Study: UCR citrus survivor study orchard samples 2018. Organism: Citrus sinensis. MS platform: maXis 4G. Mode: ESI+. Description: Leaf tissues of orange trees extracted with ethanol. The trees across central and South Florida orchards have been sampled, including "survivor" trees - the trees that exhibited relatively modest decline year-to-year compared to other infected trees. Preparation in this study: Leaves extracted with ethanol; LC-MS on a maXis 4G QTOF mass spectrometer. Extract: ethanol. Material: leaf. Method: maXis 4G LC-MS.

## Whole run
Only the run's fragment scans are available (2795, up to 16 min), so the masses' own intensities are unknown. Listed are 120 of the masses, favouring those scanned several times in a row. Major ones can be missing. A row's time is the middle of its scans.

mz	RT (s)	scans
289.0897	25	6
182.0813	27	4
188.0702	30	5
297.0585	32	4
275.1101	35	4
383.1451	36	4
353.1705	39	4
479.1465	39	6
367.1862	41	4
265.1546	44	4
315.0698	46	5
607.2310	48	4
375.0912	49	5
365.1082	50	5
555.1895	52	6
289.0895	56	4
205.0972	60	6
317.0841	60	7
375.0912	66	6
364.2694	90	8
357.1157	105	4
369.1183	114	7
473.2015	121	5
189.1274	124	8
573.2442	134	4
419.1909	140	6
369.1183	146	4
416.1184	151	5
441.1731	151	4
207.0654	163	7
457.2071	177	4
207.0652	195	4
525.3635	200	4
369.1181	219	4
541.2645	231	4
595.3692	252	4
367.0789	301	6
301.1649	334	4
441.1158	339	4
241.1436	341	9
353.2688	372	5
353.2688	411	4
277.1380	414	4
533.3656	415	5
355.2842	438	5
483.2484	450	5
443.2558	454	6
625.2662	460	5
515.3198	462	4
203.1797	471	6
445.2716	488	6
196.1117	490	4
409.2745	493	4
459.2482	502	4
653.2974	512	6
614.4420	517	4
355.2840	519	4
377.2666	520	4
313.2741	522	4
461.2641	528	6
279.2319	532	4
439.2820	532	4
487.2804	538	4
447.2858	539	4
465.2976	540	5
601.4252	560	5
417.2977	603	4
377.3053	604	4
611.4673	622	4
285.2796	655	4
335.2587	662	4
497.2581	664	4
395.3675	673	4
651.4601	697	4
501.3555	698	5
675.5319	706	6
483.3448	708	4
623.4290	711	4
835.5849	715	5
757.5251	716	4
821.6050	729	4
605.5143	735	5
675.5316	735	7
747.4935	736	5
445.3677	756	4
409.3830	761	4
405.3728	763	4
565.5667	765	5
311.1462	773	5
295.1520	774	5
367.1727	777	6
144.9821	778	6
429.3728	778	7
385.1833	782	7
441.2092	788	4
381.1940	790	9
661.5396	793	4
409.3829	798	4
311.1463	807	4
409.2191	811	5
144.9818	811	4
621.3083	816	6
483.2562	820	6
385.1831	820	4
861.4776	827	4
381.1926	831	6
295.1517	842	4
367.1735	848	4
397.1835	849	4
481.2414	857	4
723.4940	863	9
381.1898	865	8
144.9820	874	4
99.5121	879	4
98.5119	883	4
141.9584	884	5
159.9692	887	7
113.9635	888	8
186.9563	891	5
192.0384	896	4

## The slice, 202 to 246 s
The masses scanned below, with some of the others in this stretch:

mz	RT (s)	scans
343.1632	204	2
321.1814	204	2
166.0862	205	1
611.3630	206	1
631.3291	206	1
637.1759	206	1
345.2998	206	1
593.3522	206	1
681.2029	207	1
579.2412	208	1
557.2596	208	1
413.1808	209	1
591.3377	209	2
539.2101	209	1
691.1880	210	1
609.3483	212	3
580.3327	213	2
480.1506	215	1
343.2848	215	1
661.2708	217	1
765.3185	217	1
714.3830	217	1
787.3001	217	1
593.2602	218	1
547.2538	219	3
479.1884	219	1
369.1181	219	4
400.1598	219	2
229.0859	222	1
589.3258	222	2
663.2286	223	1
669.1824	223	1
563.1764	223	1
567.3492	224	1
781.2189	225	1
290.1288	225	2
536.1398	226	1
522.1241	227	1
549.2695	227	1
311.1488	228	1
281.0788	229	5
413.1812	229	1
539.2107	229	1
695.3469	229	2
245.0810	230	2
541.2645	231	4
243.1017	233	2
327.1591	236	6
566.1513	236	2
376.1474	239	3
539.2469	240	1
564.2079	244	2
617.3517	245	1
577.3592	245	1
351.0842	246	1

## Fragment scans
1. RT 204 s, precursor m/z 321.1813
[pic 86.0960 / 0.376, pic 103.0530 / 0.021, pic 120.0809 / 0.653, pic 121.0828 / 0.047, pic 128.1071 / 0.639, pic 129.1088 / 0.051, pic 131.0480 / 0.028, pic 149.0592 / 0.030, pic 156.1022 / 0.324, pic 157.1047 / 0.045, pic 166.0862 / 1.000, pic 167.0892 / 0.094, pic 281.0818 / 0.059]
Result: Likely formula C17H24N2O4 ([M+H]+, ion C17H25N2O4+). (p = 0.99). Likely class: Carboxylic acids and derivatives.
Structure candidates for C17H24N2O4 [M+H]+, most likely first:
CC(=O)NC(CC(C)C)C(=O)NC(Cc1ccccc1)C(=O)O, p=20%
CCC(C)C(NC(C)=O)C(=O)NC(Cc1ccccc1)C(=O)O (in silico), p=16%
not listed, p=64%
Peak assignments:
m/z 86.0960 C5H12N+
m/z 120.0809 C8H10N+
m/z 128.1071 C7H14NO+ loss of C10H11NO3
m/z 156.1022 C8H14NO2+ loss of C9H11NO2
m/z 166.0862 C9H12NO2+ loss of C8H13NO2

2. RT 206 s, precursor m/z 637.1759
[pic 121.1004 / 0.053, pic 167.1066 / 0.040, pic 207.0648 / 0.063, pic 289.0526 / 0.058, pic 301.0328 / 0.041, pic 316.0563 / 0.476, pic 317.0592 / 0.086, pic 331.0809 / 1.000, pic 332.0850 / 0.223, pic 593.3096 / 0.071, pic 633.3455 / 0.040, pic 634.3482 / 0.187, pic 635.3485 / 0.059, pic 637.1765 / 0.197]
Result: Likely formula C29H32O16 ([M+H]+, ion C29H33O16+). (p = 0.96). Likely class: Flavonoids.
Peak assignments:
m/z 121.1004 C9H13+
m/z 167.1066 C10H15O2+
m/z 207.0648 C11H11O4+
m/z 301.0328 C15H9O7+
m/z 316.0563 C16H12O7+•
m/z 331.0809 C17H15O7+
m/z 637.1765 C29H33O16+ (precursor)

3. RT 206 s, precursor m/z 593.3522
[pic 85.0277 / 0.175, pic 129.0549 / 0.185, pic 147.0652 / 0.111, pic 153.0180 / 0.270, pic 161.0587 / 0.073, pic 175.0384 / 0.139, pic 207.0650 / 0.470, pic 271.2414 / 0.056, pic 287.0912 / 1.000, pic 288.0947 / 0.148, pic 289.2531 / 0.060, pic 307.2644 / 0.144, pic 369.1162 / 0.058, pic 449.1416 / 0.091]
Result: Low-mass fragments fit 147.0652 C6H11O4+, 129.0549 C6H9O3+, 85.0277 C4H5O2+.

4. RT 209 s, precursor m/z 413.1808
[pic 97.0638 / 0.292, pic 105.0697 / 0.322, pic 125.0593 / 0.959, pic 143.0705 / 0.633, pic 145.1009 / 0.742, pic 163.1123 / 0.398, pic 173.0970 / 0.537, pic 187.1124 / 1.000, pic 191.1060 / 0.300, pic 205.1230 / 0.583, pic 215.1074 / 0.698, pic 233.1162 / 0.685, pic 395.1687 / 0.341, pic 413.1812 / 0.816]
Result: Composition C20H29O9+; not identified further. (p = 1.00).
Peak assignments:
m/z 97.0638 C6H9O+
m/z 105.0697 C8H9+
m/z 125.0593 C7H9O2+
m/z 143.0705 C7H11O3+
m/z 145.1009 C11H13+
m/z 163.1123 C11H15O+
m/z 187.1124 C13H15O+
m/z 191.1060 C12H15O2+
m/z 233.1162 C14H17O3+ loss of C6H12O6
m/z 395.1687 C20H27O8+ loss of H2O
m/z 413.1812 C20H29O9+ (precursor)

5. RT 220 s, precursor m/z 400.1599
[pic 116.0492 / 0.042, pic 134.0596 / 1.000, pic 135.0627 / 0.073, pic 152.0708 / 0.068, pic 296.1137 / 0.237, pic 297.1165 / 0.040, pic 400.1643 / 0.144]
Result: Tentative composition C18H26NO9+. (p = 0.58).
Structure candidates for C18H25NO9 [M+H]+, most likely first:
CNc1ccccc1C(=O)OCC1OC(OC(C)(C)C(=O)O)C(O)C(O)C1O (in silico), p=11%
not listed, p=89%
Peak assignments:
m/z 116.0492 C8H6N+
m/z 134.0596 C8H8NO+
m/z 152.0708 C8H10NO2+

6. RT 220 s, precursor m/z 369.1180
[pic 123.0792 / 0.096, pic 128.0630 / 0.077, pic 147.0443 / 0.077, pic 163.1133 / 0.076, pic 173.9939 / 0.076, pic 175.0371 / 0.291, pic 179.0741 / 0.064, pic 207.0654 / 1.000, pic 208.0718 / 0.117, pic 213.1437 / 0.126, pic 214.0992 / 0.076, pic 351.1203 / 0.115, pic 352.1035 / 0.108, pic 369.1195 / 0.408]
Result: Likely formula C17H20O9 ([M+H]+, ion C17H21O9+). (p = 0.83).
Peak assignments:
m/z 147.0443 C9H7O2+
m/z 207.0654 C11H11O4+ loss of C6H10O5
m/z 208.0718 C11H12O4+•
m/z 369.1195 C17H21O9+ (precursor)

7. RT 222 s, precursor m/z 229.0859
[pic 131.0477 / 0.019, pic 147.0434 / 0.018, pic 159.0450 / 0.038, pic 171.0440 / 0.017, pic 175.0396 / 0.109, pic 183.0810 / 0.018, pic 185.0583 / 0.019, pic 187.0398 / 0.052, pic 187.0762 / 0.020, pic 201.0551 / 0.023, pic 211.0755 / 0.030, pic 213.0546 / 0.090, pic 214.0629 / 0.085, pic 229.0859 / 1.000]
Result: Composition C14H13O3+; not identified further. This ion alone may not settle the call. (p = 0.98).
Peak assignments:
m/z 147.0434 C9H7O2+ loss of C5H6O
m/z 171.0440 C11H7O2+ loss of C3H6O
m/z 175.0396 C10H7O3+ loss of C4H6
m/z 183.0810 C13H11O+ loss of CH2O2
m/z 201.0551 C12H9O3+ loss of C2H4
m/z 211.0755 C14H11O2+ loss of H2O
m/z 213.0546 C13H9O3+ loss of CH4
m/z 214.0629 C13H10O3+•
m/z 229.0859 C14H13O3+ (precursor)

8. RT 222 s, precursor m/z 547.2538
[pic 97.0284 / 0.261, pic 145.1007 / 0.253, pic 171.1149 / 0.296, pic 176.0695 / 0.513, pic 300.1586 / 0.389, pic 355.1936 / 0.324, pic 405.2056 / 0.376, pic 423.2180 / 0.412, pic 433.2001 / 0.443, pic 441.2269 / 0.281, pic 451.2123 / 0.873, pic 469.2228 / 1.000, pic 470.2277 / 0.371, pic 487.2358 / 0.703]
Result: Composition C29H39O10+; not identified further. A better scan would help confirm this.

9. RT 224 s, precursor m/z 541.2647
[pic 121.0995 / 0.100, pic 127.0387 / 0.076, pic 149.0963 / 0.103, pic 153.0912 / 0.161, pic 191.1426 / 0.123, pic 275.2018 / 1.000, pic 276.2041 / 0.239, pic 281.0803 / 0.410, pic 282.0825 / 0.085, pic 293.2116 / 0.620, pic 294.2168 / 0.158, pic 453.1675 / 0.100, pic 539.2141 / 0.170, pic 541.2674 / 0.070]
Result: Tentative composition C27H41O11+. A better scan would help confirm this.

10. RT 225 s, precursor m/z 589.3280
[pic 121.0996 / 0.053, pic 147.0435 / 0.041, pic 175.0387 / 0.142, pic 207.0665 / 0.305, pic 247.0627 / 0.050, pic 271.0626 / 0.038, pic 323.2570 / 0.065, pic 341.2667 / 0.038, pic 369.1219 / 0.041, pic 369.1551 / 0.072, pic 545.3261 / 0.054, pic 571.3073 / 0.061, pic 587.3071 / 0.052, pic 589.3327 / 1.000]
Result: No confident match or formula.

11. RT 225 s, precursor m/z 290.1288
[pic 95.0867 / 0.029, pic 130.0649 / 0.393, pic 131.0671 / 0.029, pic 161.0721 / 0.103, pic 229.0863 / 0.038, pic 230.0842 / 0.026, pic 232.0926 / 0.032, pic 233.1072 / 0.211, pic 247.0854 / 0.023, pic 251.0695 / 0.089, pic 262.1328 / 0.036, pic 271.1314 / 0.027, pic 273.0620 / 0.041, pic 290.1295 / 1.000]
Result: Likely formula C18H15N3O ([M+H]+, ion C18H16N3O+). (p = 0.81).
Structure candidates for C18H15N3O [M+H]+, most likely first:
2-(1H-indol-3-ylmethyl)-3-methyl-2,7-naphthyridin-1-one, Cc1cc2ccncc2c(=O)n1Cc1c[nH]c2ccccc12, p=14%
2-[2-(1H-indol-3-yl)ethyl]-3H-quinazolin-4-one, O=c1[nH]c(CCc2c[nH]c3ccccc23)nc2ccccc12, p=6%
N-(1H-indol-3-ylmethyl)-1H-indole-3-carboxamide, O=C(NCc1c[nH]c2ccccc12)c1c[nH]c2ccccc12, p=3%
not listed, p=77%
Peak assignments:
m/z 130.0649 C9H8N+ loss of C9H8N2O
m/z 233.1072 C16H13N2+ loss of C2H3NO
m/z 247.0854 C16H11N2O+ loss of C2H5N
m/z 262.1328 C17H16N3+ loss of CO
m/z 290.1295 C18H16N3O+ (precursor)

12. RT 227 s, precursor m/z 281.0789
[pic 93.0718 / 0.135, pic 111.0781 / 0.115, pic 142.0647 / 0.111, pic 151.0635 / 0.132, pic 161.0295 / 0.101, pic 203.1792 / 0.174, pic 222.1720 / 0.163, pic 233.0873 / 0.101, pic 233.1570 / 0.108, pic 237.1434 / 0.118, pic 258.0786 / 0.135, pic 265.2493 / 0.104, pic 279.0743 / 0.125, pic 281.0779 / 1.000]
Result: Tentative composition C15H14NaO4+. A better scan would help confirm this. Much of the strong signal is not assigned to this ion.

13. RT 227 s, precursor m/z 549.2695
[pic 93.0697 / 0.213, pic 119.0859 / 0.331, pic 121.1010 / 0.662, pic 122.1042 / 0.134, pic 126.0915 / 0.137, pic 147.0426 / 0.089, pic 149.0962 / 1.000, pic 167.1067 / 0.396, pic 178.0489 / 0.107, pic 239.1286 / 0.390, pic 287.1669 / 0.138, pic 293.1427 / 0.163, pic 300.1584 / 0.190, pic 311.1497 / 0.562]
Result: Composition C29H41O10+; not identified further. (p = 0.96).
Peak assignments:
m/z 93.0697 C7H9+
m/z 119.0859 C9H11+
m/z 121.1010 C9H13+
m/z 149.0962 C10H13O+
m/z 167.1067 C10H15O2+

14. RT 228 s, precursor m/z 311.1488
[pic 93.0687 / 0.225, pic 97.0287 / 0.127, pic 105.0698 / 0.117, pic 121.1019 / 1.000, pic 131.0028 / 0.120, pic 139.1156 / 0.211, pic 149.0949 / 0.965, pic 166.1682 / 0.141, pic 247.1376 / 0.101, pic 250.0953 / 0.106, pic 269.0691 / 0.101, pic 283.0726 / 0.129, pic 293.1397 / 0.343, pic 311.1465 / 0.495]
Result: Composition C16H23O6+; not identified further. (p = 0.90).
Peak assignments:
m/z 97.0287 C5H5O2+
m/z 105.0698 C8H9+
m/z 121.1019 C9H13+ loss of C7H10O6
m/z 149.0949 C10H13O+ loss of C6H10O5
m/z 311.1465 C16H23O6+ (precursor)

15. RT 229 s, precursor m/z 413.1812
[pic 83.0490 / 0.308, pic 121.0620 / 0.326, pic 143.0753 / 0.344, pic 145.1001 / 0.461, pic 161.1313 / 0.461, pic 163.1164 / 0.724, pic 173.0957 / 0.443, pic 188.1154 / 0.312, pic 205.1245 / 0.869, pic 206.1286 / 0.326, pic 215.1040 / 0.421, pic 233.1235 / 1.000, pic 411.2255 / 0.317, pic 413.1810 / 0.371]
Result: Tentative composition C20H29O9+. A better scan would help confirm this. Much of the strong signal is not assigned to this ion.

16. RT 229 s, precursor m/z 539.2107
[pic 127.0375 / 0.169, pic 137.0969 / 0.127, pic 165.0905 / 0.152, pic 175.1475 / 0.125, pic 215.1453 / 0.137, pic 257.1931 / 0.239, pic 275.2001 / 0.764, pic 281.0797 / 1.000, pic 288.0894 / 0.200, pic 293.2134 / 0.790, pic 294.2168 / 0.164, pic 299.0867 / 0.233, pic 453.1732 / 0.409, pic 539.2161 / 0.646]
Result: No confident match or formula.

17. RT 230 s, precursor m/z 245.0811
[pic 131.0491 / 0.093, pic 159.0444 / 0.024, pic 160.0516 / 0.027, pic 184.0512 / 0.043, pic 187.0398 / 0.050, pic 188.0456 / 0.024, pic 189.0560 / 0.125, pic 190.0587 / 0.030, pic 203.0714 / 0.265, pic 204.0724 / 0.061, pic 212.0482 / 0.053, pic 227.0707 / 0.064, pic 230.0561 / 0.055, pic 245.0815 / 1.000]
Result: Composition C14H13O4+; not identified further. A better scan would help confirm this.

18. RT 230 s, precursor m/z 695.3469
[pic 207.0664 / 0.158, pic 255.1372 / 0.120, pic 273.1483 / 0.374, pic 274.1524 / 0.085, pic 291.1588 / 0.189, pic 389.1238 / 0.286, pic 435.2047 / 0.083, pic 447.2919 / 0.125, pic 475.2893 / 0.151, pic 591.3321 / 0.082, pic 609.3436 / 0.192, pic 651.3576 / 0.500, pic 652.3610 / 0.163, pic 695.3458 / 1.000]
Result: Neutral losses: CO2 to 651.3576.

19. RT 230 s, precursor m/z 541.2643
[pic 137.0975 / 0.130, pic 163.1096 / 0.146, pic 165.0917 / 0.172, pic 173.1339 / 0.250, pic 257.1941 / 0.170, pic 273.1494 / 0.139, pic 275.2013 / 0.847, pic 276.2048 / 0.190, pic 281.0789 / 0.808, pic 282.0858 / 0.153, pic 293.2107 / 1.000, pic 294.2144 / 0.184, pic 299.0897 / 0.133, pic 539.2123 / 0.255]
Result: Composition C27H41O11+; not identified further. A better scan would help confirm this.

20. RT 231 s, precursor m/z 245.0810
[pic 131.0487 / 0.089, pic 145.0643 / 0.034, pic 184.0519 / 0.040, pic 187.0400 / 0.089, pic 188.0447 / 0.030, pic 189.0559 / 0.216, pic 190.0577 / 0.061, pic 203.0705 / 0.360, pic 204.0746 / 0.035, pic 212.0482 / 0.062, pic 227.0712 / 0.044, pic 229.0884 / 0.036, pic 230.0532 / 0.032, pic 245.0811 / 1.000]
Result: Likely formula C14H12O4 ([M+H]+, ion C14H13O4+). A better scan would help confirm this. (p = 0.92).
Structure candidates for C14H12O4 [M+H]+, most likely first:
7-methoxy-8-[(E)-3-oxobut-1-enyl]chromen-2-one, COc1ccc2ccc(=O)oc2c1C=CC(C)=O, p=11%
Suberenone, COc1cc2oc(=O)ccc2cc1C=CC(C)=O, p=7%
not listed, p=82%
Peak assignments:
m/z 131.0487 C9H7O+ loss of C5H6O3
m/z 145.0643 C10H9O+ loss of C4H4O3
m/z 184.0519 C12H8O2+•
m/z 203.0705 C12H11O3+ loss of C2H2O
m/z 245.0811 C14H13O4+ (precursor)

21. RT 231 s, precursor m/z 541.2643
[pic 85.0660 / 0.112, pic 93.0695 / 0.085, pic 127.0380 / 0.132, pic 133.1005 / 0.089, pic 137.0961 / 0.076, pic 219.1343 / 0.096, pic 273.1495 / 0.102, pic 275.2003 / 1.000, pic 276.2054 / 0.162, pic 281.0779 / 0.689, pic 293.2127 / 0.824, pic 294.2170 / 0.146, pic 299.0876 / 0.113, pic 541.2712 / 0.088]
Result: Composition C27H41O11+; not identified further. A better scan would help confirm this.

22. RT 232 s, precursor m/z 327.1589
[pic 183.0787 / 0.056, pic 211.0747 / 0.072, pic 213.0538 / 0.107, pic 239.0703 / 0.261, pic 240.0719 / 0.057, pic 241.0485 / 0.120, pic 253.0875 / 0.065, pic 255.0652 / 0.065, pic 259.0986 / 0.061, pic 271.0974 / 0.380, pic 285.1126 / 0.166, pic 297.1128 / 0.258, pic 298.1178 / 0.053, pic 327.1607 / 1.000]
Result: Neutral losses: C3H6 to 285.1126.

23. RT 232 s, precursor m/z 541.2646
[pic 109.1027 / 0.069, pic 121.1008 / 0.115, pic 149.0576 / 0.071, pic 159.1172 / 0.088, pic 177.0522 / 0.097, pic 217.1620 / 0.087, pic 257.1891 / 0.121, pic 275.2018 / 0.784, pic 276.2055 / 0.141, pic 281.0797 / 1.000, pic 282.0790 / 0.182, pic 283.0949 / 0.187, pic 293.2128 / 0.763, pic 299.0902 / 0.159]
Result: Composition C27H41O11+; not identified further. A better scan would help confirm this.

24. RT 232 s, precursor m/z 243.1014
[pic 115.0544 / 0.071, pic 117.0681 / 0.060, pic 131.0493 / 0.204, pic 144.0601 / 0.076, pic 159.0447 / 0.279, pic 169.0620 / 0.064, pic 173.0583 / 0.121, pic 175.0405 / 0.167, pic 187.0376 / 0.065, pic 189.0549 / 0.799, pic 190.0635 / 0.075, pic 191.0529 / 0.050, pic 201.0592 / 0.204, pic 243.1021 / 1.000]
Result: Composition C15H15O3+; not identified further. A better scan would help confirm this. (p = 0.98).
Structure candidates, most likely first:
Auraptenol, C=C(C)C(O)Cc1c(OC)ccc2ccc(=O)oc12 as [M+H-H2O]+, p=11%
Meranzin, COc1ccc2ccc(=O)oc2c1CC(O)C(C)(C)O as [M+H-2H2O]+, p=6%
8-(2,3-dihydroxypentyl)-7-methoxychromen-2-one, CCC(O)C(O)Cc1c(OC)ccc2ccc(=O)oc12 as [M+H-2H2O]+, p=3%
Micromarin F, COc1ccc2ccc(=O)oc2c1CC=C(C)CO as [M+H-H2O]+, p=3%
not listed, p=77%
Peak assignments:
m/z 115.0544 C9H7+ loss of C6H8O3
m/z 131.0493 C9H7O+ loss of C6H8O2
m/z 159.0447 C10H7O2+ loss of C5H8O
m/z 187.0376 C11H7O3+ loss of C4H8
m/z 189.0549 C11H9O3+ loss of C4H6
m/z 243.1021 C15H15O3+ (precursor)

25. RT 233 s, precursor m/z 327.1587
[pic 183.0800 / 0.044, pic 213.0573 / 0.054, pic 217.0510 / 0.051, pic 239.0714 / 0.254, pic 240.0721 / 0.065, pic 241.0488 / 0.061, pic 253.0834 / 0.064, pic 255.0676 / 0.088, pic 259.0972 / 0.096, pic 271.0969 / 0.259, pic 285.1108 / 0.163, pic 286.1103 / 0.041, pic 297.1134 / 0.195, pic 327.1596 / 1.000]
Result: Composition C20H23O4+; not identified further. A better scan would help confirm this.

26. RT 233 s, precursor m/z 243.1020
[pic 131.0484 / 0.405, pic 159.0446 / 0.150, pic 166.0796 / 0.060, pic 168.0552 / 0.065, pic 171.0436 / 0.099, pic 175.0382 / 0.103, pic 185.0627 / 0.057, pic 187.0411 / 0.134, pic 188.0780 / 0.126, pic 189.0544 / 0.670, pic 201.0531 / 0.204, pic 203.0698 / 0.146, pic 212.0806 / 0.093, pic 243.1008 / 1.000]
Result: Likely formula C15H14O3 ([M+H]+, ion C15H15O3+). A better scan would help confirm this. (p = 0.70).
Structure candidates for C15H16O4 [M+H-H2O]+, most likely first:
Auraptenol, C=C(C)C(O)Cc1c(OC)ccc2ccc(=O)oc12, p=13%
not listed, p=87%
Peak assignments:
m/z 131.0484 C9H7O+ loss of C6H8O2
m/z 159.0446 C10H7O2+ loss of C5H8O
m/z 171.0436 C11H7O2+ loss of C4H8O
m/z 175.0382 C10H7O3+ loss of C5H8
m/z 189.0544 C11H9O3+ loss of C4H6
m/z 203.0698 C12H11O3+ loss of C3H4
m/z 243.1008 C15H15O3+ (precursor)

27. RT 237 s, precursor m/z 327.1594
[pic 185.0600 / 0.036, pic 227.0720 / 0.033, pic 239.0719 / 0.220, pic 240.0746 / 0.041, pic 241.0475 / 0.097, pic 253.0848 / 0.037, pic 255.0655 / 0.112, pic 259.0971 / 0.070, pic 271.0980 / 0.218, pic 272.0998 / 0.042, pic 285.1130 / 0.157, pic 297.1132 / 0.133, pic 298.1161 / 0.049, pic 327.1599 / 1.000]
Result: Composition C20H23O4+; not identified further. A better scan would help confirm this.

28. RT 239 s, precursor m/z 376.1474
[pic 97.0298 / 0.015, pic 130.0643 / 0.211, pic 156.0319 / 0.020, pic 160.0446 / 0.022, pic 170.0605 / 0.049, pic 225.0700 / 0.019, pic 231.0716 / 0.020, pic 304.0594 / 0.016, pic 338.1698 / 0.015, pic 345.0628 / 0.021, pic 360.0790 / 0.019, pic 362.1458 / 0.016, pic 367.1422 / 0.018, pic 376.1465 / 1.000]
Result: Ranked ion formulas (unconfirmed): C16H21F3N3O4+, score 0.81. If right, neutral C16H20F3N3O4, [M+H]+. Under C16H21F3N3O4+: fragment formulas: 231.0716 C13H9F2N2+, 225.0700 C15H10FO+, 130.0643 C9H8N+, 97.0298 C2H6FO3+.

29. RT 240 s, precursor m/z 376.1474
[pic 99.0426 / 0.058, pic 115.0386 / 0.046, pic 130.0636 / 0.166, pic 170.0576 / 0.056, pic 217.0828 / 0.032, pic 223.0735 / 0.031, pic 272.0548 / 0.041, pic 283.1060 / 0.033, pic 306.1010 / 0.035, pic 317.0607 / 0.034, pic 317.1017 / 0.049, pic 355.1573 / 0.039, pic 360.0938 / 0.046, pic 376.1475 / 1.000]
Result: Low-mass fragments fit 115.0386 C5H7O3+.

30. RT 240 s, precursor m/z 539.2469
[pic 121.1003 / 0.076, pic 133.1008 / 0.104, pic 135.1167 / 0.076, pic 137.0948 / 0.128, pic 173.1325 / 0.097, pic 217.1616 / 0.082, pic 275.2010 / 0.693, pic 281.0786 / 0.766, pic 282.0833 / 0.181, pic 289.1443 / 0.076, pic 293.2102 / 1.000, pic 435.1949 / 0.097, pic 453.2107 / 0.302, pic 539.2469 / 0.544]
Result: Tentative composition C25H40NaO11+. A better scan would help confirm this. (p = 0.68).
Peak assignments:
m/z 121.1003 C9H13+
m/z 133.1008 C10H13+
m/z 135.1167 C10H15+
m/z 173.1325 C13H17+
m/z 293.2102 C18H29O3+
m/z 453.2107 C23H33O9+
m/z 539.2469 C25H40NaO11+ (precursor)

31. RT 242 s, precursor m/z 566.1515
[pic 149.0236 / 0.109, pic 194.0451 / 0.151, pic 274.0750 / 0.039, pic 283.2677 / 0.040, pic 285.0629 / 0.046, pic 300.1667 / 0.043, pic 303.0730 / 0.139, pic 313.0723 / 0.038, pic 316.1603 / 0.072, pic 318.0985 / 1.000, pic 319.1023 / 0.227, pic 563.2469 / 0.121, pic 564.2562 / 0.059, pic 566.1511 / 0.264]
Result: Tentative composition C25H28NO14+. A better scan would help confirm this.

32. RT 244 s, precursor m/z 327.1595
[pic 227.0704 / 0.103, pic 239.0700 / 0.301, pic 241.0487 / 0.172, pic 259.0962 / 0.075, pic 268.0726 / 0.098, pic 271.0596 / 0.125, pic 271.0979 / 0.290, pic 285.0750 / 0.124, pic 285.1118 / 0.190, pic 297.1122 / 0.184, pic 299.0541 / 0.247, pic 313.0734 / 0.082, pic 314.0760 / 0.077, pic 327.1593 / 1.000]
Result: Composition C20H23O4+; not identified further. A better scan would help confirm this.

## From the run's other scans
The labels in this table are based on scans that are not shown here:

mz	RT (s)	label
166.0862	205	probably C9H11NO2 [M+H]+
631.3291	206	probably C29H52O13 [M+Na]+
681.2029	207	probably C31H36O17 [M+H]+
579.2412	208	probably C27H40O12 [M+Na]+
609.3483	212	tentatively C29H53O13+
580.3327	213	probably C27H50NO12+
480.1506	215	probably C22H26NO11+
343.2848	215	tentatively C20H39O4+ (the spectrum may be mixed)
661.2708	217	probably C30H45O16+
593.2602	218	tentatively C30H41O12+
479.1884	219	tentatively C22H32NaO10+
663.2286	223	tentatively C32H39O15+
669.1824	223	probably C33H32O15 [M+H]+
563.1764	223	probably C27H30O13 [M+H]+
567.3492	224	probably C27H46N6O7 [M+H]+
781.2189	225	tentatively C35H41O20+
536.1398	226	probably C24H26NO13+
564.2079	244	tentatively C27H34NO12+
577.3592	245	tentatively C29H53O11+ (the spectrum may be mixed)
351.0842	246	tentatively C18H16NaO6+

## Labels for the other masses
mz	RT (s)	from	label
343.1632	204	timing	probably [M+Na]+ of the molecule that gives 321.1814 (C17H24N2O4)
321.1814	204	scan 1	probably C17H24N2O4 [M+H]+
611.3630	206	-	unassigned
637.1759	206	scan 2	probably C29H32O16 [M+H]+
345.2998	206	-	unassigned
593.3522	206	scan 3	unassigned
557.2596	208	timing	probably [M+H]+ of the molecule that gives 579.2412 (C27H40O12)
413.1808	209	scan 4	C20H29O9+
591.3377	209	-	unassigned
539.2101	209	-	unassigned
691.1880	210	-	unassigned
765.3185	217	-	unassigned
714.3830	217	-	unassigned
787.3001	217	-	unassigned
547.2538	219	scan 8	probably C29H39O10+
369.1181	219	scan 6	probably C17H20O9 [M+H]+
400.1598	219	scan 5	tentatively C18H26NO9+
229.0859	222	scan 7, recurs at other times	probably C14H13O3+ (perhaps background, or a peak's tail)
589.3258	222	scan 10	unassigned
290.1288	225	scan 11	probably C18H15N3O [M+H]+
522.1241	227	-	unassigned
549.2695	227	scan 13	C29H41O10+
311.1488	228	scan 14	C16H23O6+
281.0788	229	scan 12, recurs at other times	tentatively C15H14NaO4+ (the spectrum may be mixed) (perhaps background, or a peak's tail)
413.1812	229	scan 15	tentatively C20H29O9+ (the spectrum may be mixed)
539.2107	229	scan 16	unassigned
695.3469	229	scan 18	unassigned
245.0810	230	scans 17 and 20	probably C14H12O4 [M+H]+
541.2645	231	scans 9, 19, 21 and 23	tentatively C27H41O11+
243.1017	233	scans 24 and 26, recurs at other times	probably C15H14O3 [M+H]+ (perhaps background, or a peak's tail)
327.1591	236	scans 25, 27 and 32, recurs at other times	probably C20H23O4+ (perhaps background, or a peak's tail)
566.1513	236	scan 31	tentatively C25H28NO14+
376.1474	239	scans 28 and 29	unassigned
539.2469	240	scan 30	tentatively C25H40NaO11+
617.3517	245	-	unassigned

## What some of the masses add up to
- At 204 s, 2 masses probably come from one molecule, C17H24N2O4: 321.1814 [M+H]+ and 343.1632 [M+Na]+.
- At 208 s, 2 masses probably come from one molecule, C27H40O12: 579.2412 [M+Na]+ and 557.2596 [M+H]+.